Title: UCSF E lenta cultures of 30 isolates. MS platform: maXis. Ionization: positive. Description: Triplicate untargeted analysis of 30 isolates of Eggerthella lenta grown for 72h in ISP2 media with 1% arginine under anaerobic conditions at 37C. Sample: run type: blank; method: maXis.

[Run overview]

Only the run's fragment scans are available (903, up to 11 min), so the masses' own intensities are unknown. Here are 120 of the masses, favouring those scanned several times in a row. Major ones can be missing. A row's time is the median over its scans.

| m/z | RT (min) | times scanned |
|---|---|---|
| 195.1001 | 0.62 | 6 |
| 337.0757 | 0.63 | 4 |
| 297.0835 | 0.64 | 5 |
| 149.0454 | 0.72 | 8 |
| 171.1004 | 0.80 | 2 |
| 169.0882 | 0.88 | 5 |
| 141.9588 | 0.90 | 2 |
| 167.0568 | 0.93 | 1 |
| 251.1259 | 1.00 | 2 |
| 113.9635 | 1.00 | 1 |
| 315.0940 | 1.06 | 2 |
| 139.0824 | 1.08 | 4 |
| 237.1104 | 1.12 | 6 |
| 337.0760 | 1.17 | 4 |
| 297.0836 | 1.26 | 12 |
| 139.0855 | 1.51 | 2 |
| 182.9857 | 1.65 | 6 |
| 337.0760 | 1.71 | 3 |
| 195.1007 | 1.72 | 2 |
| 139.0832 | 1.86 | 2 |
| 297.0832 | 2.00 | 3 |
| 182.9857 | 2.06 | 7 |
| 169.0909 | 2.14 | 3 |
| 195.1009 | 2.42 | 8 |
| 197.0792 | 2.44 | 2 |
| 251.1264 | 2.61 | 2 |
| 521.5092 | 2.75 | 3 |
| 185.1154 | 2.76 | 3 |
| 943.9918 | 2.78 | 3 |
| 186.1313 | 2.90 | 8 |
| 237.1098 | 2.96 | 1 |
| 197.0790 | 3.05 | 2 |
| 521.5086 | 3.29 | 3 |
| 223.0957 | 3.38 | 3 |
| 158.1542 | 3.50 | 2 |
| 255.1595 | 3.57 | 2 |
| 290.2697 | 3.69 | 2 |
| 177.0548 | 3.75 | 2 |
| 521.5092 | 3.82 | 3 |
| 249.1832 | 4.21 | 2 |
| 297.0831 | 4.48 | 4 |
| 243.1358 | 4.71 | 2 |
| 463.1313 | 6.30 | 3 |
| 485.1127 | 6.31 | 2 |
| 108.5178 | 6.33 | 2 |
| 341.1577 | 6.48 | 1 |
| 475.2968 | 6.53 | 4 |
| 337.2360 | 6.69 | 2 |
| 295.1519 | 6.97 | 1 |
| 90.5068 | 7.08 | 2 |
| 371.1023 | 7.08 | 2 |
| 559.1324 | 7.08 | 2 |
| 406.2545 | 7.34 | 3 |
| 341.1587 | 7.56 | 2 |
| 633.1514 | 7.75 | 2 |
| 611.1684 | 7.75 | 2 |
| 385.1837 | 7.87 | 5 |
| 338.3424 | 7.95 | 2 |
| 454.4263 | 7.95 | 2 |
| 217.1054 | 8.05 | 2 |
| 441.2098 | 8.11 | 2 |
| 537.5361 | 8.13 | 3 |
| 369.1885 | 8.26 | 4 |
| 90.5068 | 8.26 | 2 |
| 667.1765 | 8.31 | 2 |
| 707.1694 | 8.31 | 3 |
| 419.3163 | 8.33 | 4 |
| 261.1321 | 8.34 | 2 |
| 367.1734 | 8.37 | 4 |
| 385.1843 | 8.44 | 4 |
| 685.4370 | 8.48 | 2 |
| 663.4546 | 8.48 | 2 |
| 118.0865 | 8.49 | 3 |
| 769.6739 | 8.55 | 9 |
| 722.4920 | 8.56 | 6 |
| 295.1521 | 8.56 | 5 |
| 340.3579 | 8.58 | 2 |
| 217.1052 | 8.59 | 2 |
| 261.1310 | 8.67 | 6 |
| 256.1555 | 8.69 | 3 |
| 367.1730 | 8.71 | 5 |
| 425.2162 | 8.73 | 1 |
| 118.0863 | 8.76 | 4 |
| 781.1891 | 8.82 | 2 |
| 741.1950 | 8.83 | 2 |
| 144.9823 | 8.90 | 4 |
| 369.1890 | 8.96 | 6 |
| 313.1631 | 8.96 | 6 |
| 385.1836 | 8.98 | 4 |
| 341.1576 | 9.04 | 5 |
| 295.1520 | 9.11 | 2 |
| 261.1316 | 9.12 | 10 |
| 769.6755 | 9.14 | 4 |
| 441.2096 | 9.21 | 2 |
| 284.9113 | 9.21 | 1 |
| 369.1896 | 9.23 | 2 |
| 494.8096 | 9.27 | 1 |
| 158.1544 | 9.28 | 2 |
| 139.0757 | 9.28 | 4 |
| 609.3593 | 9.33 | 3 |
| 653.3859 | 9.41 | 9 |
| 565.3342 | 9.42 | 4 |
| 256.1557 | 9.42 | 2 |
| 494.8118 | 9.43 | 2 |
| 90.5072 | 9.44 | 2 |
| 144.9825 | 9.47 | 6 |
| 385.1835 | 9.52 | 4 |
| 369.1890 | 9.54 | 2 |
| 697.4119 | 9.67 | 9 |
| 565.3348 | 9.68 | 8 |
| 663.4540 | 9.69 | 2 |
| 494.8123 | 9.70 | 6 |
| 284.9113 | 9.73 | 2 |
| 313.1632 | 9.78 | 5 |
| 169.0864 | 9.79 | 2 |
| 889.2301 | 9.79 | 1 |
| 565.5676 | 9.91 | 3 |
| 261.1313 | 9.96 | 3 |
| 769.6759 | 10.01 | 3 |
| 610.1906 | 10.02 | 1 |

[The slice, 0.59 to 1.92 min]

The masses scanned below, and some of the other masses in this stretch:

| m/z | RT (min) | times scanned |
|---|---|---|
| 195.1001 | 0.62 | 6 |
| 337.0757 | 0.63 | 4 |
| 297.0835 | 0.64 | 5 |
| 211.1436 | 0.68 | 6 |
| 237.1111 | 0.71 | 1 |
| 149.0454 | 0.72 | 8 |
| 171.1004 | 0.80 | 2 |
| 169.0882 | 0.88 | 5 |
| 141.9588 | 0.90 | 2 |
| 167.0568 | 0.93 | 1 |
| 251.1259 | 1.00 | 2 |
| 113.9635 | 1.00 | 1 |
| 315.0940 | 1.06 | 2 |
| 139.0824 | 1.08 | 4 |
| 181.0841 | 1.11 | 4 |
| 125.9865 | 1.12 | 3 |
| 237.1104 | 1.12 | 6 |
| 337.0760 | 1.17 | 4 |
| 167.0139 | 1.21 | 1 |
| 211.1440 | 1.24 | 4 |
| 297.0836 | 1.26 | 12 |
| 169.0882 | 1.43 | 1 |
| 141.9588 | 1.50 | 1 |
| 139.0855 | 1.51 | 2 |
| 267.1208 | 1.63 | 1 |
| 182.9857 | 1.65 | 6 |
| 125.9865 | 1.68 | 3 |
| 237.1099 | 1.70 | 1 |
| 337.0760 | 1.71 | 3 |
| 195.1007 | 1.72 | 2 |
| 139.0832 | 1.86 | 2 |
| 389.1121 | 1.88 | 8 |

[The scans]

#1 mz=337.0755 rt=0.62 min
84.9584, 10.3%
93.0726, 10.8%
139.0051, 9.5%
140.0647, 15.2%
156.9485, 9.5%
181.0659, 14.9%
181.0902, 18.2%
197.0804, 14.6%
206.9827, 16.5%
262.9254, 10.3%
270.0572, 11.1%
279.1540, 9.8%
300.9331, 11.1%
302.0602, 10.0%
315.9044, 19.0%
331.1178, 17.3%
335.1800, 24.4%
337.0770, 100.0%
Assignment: Unassigned.

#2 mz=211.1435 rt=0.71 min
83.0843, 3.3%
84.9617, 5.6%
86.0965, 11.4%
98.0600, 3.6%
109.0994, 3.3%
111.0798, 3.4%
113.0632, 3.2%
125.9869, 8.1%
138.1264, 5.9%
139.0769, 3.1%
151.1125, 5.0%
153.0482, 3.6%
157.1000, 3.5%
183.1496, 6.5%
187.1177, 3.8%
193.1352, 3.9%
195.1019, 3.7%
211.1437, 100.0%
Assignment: Losses from the precursor: CO to 183.1496. Composition C11H19N2O2+; not identified further. A better scan would help confirm this.

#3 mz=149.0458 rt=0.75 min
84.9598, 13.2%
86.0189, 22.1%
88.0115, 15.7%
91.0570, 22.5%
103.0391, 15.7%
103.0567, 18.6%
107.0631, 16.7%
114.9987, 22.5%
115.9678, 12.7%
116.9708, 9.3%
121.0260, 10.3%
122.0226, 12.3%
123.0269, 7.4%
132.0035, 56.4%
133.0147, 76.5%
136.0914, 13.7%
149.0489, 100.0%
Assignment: Losses from the precursor: CH2O2 to 103.0391. By mass alone: 103.0391 C4H7O3+.

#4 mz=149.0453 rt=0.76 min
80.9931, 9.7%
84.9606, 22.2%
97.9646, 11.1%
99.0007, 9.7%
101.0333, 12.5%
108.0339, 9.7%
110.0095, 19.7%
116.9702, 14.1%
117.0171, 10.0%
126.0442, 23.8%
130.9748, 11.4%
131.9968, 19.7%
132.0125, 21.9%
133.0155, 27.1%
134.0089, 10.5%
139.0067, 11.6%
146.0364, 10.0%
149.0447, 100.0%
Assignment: Composition C6H13S2+; not identified further. A better scan would help confirm this. Some main peaks are unassigned, so the spectrum may be mixed.

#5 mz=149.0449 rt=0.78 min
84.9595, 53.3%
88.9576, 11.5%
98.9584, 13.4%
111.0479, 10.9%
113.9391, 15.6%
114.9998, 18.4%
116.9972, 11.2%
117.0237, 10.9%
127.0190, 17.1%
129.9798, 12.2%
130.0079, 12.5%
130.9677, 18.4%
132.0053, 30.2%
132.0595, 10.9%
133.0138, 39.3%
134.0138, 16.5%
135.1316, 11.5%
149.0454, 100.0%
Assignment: Unknown.

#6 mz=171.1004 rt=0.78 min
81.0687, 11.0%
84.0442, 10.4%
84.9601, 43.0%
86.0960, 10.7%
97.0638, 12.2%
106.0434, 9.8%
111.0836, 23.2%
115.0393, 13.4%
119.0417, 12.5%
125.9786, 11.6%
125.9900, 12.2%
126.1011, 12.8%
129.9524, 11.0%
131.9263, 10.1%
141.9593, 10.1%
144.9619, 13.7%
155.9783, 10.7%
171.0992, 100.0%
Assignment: By mass alone: 115.0393 C5H7O3+.

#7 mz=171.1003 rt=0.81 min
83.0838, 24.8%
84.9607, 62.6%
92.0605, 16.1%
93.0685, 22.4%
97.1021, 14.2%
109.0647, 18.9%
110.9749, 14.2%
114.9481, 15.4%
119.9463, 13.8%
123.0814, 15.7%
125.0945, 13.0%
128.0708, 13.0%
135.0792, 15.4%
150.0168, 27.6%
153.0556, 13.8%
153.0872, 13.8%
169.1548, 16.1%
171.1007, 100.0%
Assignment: Losses from the precursor: 2 H2O to 135.0792, CH2O2 to 125.0945.

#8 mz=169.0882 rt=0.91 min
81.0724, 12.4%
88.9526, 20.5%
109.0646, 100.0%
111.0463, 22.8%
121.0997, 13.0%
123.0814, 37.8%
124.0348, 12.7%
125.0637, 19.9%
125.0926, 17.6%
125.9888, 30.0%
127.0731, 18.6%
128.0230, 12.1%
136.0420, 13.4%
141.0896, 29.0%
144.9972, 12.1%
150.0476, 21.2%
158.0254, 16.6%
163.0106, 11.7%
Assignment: Losses from the precursor: CH2O2 to 123.0814. By mass alone: 123.0814 C8H11O+.

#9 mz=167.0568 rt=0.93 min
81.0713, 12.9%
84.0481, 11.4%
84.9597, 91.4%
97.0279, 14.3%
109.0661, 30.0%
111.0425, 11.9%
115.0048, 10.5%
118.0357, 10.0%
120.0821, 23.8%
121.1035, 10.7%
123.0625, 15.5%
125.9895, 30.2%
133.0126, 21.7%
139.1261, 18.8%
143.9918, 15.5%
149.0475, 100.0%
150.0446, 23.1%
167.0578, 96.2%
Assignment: No confident match or formula.

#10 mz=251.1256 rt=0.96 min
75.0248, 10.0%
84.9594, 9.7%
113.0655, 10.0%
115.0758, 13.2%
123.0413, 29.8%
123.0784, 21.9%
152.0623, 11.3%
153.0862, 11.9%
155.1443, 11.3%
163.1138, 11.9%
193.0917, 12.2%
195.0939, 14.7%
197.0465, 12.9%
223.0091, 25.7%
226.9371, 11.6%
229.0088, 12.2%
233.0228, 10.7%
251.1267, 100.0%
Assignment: Tentative composition C12H20NaO4+.

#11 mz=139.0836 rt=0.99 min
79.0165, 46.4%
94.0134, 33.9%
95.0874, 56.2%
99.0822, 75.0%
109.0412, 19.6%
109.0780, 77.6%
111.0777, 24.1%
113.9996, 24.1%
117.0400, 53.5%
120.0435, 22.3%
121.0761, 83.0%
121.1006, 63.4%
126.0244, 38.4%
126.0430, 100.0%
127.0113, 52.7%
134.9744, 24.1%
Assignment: No annotation.

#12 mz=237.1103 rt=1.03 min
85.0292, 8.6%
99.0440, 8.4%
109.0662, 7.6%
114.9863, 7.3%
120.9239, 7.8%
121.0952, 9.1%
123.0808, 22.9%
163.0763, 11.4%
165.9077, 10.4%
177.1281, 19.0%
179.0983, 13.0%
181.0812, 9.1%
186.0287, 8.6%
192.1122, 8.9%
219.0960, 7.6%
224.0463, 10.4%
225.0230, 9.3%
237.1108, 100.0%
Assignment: Tentative composition C11H18NaO4+. This spectrum alone may not be enough to confirm it.

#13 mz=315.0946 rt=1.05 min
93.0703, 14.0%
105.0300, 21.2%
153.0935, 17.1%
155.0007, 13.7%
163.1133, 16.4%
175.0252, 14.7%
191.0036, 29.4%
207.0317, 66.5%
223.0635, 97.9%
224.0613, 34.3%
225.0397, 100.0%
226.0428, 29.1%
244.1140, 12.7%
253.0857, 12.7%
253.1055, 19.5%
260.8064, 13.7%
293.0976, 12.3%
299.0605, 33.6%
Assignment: Likely siloxane background ion. A better scan would help confirm this.

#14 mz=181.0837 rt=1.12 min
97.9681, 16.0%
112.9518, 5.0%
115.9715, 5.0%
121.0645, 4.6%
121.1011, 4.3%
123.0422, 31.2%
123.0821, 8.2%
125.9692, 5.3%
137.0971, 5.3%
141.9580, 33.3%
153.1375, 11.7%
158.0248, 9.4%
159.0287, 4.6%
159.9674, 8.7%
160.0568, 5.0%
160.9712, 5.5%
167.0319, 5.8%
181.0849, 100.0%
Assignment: Tentative composition C8H14NaO3+. This spectrum alone may not be enough to confirm it.

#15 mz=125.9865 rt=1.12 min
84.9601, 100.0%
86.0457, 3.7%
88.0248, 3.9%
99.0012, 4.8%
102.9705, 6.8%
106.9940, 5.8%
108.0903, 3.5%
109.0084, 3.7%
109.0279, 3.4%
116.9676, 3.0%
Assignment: Likely inorganic or metal-containing ion. A better scan would help confirm this.

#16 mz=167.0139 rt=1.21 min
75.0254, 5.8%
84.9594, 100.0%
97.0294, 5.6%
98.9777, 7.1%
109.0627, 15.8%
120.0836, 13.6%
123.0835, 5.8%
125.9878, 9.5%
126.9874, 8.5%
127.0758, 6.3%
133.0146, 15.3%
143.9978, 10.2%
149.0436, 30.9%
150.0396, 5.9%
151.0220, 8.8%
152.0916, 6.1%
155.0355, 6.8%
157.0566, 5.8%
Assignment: Unassigned.

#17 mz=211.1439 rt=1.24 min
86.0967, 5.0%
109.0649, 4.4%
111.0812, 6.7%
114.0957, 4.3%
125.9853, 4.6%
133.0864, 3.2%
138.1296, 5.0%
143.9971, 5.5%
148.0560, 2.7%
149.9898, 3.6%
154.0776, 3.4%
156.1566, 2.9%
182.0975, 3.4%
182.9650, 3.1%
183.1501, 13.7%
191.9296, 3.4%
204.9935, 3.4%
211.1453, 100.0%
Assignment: Losses from the precursor: CO to 183.1501. Tentative composition C11H19N2O2+.

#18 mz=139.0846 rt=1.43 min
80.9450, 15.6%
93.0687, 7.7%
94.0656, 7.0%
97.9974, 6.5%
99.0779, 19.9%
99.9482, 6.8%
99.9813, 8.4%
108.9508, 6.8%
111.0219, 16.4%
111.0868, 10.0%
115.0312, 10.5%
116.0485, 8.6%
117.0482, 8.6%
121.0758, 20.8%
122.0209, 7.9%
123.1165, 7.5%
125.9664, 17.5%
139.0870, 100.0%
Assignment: By mass alone: 121.0758 C7H9N2+.

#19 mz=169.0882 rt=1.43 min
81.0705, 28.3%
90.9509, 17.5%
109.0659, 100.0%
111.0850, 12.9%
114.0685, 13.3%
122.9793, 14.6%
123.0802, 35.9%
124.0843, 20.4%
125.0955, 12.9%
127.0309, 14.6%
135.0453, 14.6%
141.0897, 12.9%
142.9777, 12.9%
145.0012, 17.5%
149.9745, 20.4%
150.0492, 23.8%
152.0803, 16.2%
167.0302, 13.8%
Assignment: Losses from the precursor: C2H4O2 to 109.0659. By mass alone: 109.0659 C7H9O+, 81.0705 C6H9+.

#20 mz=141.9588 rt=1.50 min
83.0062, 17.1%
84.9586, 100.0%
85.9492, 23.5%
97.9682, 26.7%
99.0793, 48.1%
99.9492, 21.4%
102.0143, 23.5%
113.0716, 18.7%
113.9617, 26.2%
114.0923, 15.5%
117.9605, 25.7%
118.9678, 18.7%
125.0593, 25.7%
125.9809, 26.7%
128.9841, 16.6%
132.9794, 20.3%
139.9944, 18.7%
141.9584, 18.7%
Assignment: Losses from the precursor: C2H2O to 99.9492, CO2 to 97.9682.

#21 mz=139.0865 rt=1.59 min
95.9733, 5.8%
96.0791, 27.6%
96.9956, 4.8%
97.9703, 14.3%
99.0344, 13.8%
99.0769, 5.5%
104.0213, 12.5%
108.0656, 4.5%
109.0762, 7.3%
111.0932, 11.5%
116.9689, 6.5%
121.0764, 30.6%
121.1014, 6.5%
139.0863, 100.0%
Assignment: Losses from the precursor: H2O to 121.0764, CH2O to 109.0762. Tentative composition C7H11N2O+.

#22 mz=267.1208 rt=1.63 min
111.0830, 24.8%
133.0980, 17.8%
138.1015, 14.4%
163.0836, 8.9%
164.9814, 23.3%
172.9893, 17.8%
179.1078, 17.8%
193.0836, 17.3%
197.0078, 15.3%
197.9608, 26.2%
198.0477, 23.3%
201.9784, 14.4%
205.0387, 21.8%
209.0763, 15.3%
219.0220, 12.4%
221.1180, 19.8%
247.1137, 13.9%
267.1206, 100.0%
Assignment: Tentative composition C12H20NaO5+. This spectrum alone may not be enough to confirm it. Some main peaks are unassigned, so the spectrum may be mixed.

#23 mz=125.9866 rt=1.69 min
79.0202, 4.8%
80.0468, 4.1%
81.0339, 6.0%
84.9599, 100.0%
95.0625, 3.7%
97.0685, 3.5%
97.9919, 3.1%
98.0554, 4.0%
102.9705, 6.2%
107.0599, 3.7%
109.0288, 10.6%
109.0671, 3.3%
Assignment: Likely calcium adduct ion: CaC3H4NO2+.

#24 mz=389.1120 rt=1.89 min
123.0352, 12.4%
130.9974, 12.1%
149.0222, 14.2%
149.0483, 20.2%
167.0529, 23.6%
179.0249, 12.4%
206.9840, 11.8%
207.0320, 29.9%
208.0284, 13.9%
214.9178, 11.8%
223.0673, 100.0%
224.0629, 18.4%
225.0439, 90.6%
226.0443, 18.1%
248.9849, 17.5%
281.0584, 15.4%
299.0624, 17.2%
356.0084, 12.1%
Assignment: Likely siloxane background ion.

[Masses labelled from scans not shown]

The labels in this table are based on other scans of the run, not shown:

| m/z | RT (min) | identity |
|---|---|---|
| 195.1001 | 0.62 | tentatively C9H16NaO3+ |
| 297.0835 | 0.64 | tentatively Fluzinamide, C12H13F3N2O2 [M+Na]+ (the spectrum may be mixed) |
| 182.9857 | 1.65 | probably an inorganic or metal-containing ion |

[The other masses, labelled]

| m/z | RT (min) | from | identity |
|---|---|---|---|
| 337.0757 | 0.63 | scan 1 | unlabelled |
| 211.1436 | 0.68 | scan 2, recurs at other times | probably C11H19N2O2+ (perhaps background, or a peak's tail) |
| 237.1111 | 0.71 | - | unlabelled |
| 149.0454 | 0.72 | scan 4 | probably C6H13S2+ (the spectrum may be mixed) |
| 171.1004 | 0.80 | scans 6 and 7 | unlabelled |
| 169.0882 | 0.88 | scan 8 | unlabelled |
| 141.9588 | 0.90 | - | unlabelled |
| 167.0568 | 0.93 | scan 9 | unlabelled |
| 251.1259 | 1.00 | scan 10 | tentatively C12H20NaO4+ |
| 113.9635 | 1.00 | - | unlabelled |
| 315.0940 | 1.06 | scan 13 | probably a siloxane background ion |
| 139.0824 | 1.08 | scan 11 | unlabelled |
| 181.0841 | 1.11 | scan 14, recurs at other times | tentatively C8H14NaO3+ (perhaps background, or a peak's tail) |
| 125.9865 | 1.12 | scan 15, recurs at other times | probably an inorganic or metal-containing ion (perhaps background, or a peak's tail) |
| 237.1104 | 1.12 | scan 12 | tentatively C11H18NaO4+ |
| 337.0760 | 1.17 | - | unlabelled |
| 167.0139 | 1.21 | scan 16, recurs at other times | unlabelled (perhaps background, or a peak's tail) |
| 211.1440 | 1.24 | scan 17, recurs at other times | tentatively C11H19N2O2+ (perhaps background, or a peak's tail) |
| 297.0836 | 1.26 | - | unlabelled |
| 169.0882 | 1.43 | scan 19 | unlabelled |
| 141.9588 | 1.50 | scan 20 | unlabelled |
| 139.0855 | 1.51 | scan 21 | tentatively C7H11N2O+ |
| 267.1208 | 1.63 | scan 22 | tentatively C12H20NaO5+ (the spectrum may be mixed) |
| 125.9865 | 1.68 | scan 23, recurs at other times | probably a calcium adduct ion (perhaps background, or a peak's tail) |
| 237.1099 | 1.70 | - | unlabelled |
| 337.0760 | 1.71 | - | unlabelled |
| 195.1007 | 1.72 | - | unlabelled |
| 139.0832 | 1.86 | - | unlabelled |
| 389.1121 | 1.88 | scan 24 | probably a siloxane background ion |